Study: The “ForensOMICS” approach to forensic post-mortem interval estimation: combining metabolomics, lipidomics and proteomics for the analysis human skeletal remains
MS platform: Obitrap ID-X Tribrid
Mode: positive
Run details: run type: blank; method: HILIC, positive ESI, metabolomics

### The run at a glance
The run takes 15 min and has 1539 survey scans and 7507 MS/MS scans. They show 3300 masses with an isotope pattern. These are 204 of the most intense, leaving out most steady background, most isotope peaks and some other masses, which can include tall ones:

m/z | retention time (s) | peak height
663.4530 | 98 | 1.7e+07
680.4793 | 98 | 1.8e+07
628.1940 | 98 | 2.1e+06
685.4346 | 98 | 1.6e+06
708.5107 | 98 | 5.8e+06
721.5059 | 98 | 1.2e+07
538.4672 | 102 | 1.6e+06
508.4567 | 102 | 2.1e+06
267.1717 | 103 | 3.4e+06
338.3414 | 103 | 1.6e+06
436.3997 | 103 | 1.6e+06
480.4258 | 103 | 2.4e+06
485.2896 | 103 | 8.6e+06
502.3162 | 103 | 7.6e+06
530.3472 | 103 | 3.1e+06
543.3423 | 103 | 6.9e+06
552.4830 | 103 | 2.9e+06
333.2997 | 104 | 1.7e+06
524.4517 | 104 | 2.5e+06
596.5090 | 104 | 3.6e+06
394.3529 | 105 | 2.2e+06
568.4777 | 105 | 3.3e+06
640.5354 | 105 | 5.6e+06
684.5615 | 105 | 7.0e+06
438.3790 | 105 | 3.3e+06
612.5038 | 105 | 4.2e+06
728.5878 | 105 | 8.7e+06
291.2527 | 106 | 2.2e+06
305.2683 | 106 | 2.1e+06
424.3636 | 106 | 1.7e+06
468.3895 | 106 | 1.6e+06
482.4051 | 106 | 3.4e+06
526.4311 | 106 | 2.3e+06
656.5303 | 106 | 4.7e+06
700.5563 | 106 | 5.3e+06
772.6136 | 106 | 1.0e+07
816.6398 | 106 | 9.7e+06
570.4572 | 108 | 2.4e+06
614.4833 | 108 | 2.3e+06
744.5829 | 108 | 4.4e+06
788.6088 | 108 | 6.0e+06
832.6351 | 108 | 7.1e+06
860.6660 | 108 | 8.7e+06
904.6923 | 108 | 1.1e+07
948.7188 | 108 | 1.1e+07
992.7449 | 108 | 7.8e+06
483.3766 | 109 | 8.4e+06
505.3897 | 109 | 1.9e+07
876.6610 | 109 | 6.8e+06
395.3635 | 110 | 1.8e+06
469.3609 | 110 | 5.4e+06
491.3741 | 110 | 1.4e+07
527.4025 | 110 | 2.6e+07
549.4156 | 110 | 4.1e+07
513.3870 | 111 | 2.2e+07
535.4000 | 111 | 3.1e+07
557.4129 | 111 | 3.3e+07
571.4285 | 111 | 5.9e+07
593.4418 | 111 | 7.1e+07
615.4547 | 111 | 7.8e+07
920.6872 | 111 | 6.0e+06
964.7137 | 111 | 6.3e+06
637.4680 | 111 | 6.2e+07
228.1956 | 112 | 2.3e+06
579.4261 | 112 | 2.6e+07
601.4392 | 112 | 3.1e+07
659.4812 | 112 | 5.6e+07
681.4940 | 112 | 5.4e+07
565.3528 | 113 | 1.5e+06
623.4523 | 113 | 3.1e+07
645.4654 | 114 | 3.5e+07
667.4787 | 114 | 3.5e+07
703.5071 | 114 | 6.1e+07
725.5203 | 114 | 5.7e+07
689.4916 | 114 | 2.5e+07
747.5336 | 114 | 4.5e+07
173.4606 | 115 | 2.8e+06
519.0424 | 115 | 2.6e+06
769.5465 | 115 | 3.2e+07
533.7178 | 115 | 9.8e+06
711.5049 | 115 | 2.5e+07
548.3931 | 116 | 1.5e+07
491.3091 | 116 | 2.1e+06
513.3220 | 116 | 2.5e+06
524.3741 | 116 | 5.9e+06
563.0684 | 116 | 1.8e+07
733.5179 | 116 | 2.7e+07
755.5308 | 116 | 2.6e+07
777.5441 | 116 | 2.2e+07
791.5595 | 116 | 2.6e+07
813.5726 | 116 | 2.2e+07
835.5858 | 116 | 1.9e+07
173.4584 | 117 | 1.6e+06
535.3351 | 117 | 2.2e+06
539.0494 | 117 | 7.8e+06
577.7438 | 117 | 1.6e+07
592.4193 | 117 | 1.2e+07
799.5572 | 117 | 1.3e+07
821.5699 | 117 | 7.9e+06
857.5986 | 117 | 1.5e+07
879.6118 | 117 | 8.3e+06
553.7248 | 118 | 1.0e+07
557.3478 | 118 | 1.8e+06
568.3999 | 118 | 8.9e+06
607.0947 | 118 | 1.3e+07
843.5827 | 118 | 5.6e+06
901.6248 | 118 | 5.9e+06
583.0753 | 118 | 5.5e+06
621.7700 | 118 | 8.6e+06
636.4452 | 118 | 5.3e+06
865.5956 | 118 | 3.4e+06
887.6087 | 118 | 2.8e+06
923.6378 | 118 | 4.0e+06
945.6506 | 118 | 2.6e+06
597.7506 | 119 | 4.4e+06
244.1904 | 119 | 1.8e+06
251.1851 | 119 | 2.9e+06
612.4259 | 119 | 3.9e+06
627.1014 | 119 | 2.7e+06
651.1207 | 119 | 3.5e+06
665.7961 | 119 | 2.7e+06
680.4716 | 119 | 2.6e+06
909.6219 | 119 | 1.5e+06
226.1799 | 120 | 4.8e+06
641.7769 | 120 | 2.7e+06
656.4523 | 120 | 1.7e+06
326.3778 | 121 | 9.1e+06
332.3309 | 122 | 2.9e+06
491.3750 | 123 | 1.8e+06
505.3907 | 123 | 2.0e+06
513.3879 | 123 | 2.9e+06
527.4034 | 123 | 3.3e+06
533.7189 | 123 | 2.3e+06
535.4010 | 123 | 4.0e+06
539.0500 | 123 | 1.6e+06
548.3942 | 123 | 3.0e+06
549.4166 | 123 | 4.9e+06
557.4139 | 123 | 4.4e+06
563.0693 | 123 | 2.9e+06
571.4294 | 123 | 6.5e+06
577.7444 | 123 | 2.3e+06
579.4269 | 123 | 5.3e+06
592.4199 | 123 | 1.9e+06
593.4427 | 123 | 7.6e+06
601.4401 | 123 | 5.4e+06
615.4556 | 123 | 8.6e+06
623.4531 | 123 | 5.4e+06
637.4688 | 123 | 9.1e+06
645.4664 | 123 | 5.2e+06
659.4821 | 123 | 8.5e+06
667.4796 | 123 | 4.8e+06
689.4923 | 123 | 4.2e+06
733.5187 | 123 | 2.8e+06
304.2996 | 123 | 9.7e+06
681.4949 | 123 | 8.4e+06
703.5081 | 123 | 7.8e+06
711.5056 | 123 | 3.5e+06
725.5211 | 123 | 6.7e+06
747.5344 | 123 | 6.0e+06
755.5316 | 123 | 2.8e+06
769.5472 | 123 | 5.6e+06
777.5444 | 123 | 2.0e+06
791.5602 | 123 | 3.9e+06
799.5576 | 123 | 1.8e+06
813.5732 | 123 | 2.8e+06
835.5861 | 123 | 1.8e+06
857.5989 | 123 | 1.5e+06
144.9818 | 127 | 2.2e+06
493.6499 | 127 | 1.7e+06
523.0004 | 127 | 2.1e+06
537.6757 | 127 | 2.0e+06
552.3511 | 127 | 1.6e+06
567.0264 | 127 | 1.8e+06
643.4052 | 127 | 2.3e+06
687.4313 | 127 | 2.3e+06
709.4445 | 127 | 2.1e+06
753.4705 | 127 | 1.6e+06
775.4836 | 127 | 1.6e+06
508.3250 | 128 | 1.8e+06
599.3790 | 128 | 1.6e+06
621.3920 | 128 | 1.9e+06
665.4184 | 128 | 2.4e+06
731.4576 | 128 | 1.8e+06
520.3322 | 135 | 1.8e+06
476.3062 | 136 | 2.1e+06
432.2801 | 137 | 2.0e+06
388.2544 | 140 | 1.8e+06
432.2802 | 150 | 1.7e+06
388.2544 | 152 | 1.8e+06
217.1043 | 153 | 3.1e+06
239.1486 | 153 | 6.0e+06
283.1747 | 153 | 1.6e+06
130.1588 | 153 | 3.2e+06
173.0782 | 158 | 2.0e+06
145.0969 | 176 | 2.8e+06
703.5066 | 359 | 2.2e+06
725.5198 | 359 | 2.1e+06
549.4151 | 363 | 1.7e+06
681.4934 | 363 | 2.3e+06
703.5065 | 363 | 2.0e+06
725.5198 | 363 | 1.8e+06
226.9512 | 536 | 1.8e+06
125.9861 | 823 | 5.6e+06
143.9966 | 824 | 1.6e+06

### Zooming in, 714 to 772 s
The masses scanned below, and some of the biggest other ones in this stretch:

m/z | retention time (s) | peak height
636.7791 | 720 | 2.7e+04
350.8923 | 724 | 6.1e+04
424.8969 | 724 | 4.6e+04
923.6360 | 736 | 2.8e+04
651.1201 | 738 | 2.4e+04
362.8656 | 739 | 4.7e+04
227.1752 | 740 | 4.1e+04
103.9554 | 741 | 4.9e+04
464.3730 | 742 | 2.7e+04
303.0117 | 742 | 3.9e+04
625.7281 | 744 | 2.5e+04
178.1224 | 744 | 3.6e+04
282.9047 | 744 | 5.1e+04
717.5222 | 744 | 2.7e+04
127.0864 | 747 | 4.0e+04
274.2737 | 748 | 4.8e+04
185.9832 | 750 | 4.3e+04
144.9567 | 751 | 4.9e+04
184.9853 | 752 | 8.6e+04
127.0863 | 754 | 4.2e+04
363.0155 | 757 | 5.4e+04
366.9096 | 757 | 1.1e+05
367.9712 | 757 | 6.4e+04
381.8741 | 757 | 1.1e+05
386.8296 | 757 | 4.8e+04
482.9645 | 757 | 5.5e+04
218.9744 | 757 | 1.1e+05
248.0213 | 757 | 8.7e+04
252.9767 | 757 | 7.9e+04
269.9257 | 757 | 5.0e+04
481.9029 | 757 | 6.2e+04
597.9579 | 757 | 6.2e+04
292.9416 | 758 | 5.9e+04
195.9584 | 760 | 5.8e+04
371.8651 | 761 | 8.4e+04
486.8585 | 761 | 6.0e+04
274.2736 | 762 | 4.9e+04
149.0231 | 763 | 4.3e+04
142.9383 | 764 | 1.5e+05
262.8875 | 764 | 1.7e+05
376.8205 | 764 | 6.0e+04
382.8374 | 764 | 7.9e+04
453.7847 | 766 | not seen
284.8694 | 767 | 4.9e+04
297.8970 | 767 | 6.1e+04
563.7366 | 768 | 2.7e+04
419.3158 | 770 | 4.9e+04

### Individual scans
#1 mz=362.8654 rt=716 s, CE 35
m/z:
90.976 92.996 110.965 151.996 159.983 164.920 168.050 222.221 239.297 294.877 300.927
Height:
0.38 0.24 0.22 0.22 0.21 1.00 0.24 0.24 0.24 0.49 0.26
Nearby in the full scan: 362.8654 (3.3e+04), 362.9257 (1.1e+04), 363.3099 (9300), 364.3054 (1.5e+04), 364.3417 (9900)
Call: Reads as inorganic or metal-containing ion. Confidence 0.65.

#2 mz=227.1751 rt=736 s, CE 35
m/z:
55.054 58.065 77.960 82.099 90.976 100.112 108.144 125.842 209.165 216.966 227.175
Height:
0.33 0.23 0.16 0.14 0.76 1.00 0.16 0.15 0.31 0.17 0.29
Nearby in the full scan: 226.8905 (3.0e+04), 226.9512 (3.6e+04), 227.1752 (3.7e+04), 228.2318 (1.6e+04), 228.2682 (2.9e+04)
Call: [M+H]+ of C12H22N2O2; best candidate, uncertain: 1,8-diazacyclotetradecane-2,7-dione, O=C1CCCCC(=O)NCCCCCCN1. This scan alone may not settle the call. Confidence 0.59. The spectrum may be mixed.
Chance of each structure for C12H22N2O2 [M+H]+: 1,8-diazacyclotetradecane-2,7-dione, O=C1CCCCC(=O)NCCCCCCN1, p=0.59; something else, p=0.41
Assigned peaks: m/z 55.054 C4H7+; m/z 58.065 C3H8N+; m/z 100.112 C6H14N+; m/z 209.165 C12H21N2O+ loss of H2O; m/z 227.175 C12H23N2O2+ (precursor)

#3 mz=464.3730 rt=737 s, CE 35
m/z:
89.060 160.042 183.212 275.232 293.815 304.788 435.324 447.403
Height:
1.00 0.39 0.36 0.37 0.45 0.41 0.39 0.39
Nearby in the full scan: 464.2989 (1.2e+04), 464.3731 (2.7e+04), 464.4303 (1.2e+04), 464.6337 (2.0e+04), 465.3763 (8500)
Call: Best ion formula, uncertain: C28H50NO4+. This scan alone may not settle the call. Much of the strong signal is not assigned to this ion. The spectrum may be mixed.

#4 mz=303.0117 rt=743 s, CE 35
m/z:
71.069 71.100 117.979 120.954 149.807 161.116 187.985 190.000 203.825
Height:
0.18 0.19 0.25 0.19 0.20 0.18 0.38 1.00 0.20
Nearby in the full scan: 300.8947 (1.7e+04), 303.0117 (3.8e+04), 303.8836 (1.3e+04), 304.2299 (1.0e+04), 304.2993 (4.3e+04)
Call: Ranked ion formulas (unconfirmed): C9H8ClN4O6+ 0.12.

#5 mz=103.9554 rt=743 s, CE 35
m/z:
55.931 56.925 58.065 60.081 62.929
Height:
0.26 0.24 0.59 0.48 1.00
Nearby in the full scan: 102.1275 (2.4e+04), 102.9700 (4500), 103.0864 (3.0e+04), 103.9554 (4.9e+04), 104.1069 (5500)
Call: No confident match or formula.

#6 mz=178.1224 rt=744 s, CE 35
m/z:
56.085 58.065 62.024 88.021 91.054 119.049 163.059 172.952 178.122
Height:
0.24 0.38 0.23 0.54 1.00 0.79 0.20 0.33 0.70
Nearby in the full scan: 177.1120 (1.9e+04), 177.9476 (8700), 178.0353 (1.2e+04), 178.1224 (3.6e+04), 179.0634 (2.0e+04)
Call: Composition C11H16NO+; not identified further. Confidence 1.00.
Chance of each structure for C11H16NO [M]+: trimethyl(phenacyl)azanium, C[N+](C)(C)CC(=O)c1ccccc1, p=0.31; something else, p=0.69
Assigned peaks: m/z 58.065 C3H8N+; m/z 91.054 C7H7+ loss of C4H9NO; m/z 119.049 C8H7O+ loss of C3H9N; m/z 178.122 C11H16NO+ (precursor)

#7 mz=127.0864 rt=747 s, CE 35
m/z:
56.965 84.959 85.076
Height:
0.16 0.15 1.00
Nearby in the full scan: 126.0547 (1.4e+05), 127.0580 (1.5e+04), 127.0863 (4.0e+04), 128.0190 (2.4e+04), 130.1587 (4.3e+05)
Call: Composition C6H11N2O+; not identified further. Confidence 1.00.
Assigned peaks: m/z 85.076 C4H9N2+ loss of C2H2O

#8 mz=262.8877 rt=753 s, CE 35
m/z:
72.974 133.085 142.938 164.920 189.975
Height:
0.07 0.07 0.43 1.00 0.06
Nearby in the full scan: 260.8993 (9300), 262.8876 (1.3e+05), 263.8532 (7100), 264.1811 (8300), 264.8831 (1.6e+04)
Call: Reads as inorganic or metal-containing ion. This scan alone may not settle the call. Confidence 0.78.

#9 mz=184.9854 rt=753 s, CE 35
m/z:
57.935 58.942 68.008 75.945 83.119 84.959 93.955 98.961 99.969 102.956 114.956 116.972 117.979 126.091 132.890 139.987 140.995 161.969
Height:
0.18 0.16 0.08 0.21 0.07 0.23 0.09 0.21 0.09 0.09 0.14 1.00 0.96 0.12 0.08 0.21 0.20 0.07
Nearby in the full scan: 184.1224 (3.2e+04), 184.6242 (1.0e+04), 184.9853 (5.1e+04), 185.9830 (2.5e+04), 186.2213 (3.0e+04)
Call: Reads as inorganic or metal-containing ion. Confidence 0.80.

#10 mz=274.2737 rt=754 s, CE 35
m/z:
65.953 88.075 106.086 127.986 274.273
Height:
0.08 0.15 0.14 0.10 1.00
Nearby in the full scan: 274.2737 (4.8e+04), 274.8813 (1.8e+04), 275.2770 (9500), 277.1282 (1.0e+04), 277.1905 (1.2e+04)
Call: Best ion formula, uncertain: C16H36NO2+. Confidence 0.89.
Assigned peaks: m/z 88.075 C4H10NO+; m/z 106.086 C4H12NO2+; m/z 274.273 C16H36NO2+ (precursor)

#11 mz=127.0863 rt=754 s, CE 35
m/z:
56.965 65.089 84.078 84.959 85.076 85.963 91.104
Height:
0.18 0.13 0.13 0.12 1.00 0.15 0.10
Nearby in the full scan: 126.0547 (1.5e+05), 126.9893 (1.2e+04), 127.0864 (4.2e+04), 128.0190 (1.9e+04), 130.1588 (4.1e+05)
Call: Composition C6H11N2O+; not identified further. Confidence 0.99.
Assigned peaks: m/z 85.076 C4H9N2+ loss of C2H2O

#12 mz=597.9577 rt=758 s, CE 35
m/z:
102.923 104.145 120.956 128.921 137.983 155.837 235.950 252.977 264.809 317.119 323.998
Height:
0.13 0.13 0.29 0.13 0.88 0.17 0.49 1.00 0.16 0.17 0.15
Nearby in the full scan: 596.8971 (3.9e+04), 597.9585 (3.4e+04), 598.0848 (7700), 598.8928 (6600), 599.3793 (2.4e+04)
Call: Reads as inorganic or metal-containing ion. Confidence 0.65.

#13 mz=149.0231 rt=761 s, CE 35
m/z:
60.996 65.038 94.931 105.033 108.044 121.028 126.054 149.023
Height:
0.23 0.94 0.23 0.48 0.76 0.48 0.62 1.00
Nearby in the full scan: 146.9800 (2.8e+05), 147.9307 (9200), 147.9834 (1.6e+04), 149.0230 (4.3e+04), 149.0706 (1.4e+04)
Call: Composition C8H5O3+; not identified further. Confidence 1.00.
Assigned peaks: m/z 65.038 C5H5+ loss of C3O3; m/z 105.033 C7H5O+ loss of CO2; m/z 121.028 C7H5O2+ loss of CO; m/z 149.023 C8H5O3+ (precursor)

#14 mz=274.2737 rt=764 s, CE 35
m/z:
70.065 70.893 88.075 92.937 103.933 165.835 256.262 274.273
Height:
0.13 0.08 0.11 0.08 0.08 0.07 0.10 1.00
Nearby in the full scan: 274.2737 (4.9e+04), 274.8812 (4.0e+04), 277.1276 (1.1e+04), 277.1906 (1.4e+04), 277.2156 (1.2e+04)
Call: Composition C16H36NO2+; not identified further. Confidence 0.98.
Chance of each structure: Lauryldiethanolamine, CCCCCCCCCCCCN(CCO)CCO as [M+H]+, p=0.47; Palmitic acid, CCCCCCCCCCCCCCCC(=O)O as [M+NH4]+, p=0.10; something else, p=0.43
Assigned peaks: m/z 70.065 C4H8N+; m/z 88.075 C4H10NO+; m/z 256.262 C16H34NO+ loss of H2O; m/z 274.273 C16H36NO2+ (precursor)

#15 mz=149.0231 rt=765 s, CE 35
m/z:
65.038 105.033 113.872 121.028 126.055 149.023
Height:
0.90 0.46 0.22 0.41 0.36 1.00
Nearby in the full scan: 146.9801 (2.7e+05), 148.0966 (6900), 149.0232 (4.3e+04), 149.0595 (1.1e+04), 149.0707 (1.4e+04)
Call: Composition C8H5O3+; not identified further. Confidence 1.00.
Assigned peaks: m/z 65.038 C5H5+ loss of C3O3; m/z 105.033 C7H5O+ loss of CO2; m/z 121.028 C7H5O2+ loss of CO; m/z 149.023 C8H5O3+ (precursor)

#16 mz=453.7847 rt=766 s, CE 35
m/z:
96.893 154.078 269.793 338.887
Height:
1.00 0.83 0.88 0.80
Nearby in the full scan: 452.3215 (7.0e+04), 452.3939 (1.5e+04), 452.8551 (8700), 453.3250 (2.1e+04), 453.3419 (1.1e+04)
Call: Reads as inorganic or metal-containing ion. Confidence 0.65.

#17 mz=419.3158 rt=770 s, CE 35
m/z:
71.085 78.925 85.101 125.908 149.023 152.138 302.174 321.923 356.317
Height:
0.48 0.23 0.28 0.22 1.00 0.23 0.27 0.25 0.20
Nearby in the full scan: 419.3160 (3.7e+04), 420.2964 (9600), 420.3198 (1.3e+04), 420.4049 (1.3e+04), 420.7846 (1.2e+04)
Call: Composition C26H43O4+; not identified further. Confidence 0.97. Likely class: Benzene and substituted derivatives.
Chance of each structure for C26H42O4 [M+H]+: Diisononyl phthalate, CC(C)CCCCCCOC(=O)c1ccccc1C(=O)OCCCCCCC(C)C, p=0.26; Octyl decyl phthalate, CCCCCCCCCCOC(=O)c1ccccc1C(=O)OCCCCCCCC, p=0.06; Maxacalcitol, C=C1C(=CC=C2CCCC3(C)C2CCC3C(C)OCCC(C)(C)O)CC(O)CC1O, p=0.05; Dinonyl phthalate, CCCCCCCCCOC(=O)c1ccccc1C(=O)OCCCCCCCCC, p=0.03; something else, p=0.60
Assigned peaks: m/z 71.085 C5H11+; m/z 85.101 C6H13+; m/z 149.023 C8H5O3+

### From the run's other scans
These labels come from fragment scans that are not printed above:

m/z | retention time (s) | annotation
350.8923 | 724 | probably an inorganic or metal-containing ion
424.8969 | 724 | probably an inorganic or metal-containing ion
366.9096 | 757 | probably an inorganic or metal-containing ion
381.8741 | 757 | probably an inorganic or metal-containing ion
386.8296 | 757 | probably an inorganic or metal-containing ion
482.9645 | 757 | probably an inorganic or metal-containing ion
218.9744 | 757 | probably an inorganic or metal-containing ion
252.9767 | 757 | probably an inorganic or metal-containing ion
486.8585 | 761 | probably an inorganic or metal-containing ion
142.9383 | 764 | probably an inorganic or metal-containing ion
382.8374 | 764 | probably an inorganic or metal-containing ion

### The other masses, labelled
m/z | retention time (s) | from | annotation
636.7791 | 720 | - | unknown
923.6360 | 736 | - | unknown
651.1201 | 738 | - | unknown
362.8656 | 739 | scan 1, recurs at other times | probably an inorganic or metal-containing ion (perhaps background, or a peak's tail)
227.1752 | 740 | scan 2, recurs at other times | tentatively 1,8-diazacyclotetradecane-2,7-dione, C12H22N2O2 [M+H]+ (the spectrum may be mixed), usually a lab contaminant (perhaps background, or a peak's tail)
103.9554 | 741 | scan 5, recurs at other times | unknown (perhaps background, or a peak's tail)
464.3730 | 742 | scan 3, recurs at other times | tentatively C28H50NO4+ (the spectrum may be mixed) (perhaps background, or a peak's tail)
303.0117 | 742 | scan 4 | unknown
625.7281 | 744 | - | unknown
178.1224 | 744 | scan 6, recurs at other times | C11H16NO+ (perhaps background, or a peak's tail)
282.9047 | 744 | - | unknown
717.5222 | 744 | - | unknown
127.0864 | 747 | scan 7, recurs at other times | C6H11N2O+ (perhaps background, or a peak's tail)
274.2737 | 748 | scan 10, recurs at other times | tentatively C16H36NO2+ (perhaps background, or a peak's tail)
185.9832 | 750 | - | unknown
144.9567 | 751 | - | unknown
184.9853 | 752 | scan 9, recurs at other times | probably an inorganic or metal-containing ion (perhaps background, or a peak's tail)
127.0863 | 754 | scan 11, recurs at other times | C6H11N2O+ (perhaps background, or a peak's tail)
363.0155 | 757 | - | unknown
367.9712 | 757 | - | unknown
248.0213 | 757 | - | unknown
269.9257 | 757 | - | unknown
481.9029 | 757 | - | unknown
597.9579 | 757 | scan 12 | probably an inorganic or metal-containing ion
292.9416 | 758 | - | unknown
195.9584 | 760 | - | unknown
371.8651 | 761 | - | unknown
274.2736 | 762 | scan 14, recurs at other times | C16H36NO2+ (perhaps background, or a peak's tail)
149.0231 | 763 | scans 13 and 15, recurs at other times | C8H5O3+ (perhaps background, or a peak's tail)
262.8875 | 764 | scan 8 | probably an inorganic or metal-containing ion
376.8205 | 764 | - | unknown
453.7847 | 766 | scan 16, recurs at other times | probably an inorganic or metal-containing ion (not in the survey scan, so doubtful) (perhaps background, or a peak's tail)
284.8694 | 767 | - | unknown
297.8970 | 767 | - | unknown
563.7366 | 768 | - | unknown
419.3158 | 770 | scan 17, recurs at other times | C26H43O4+ (perhaps background, or a peak's tail)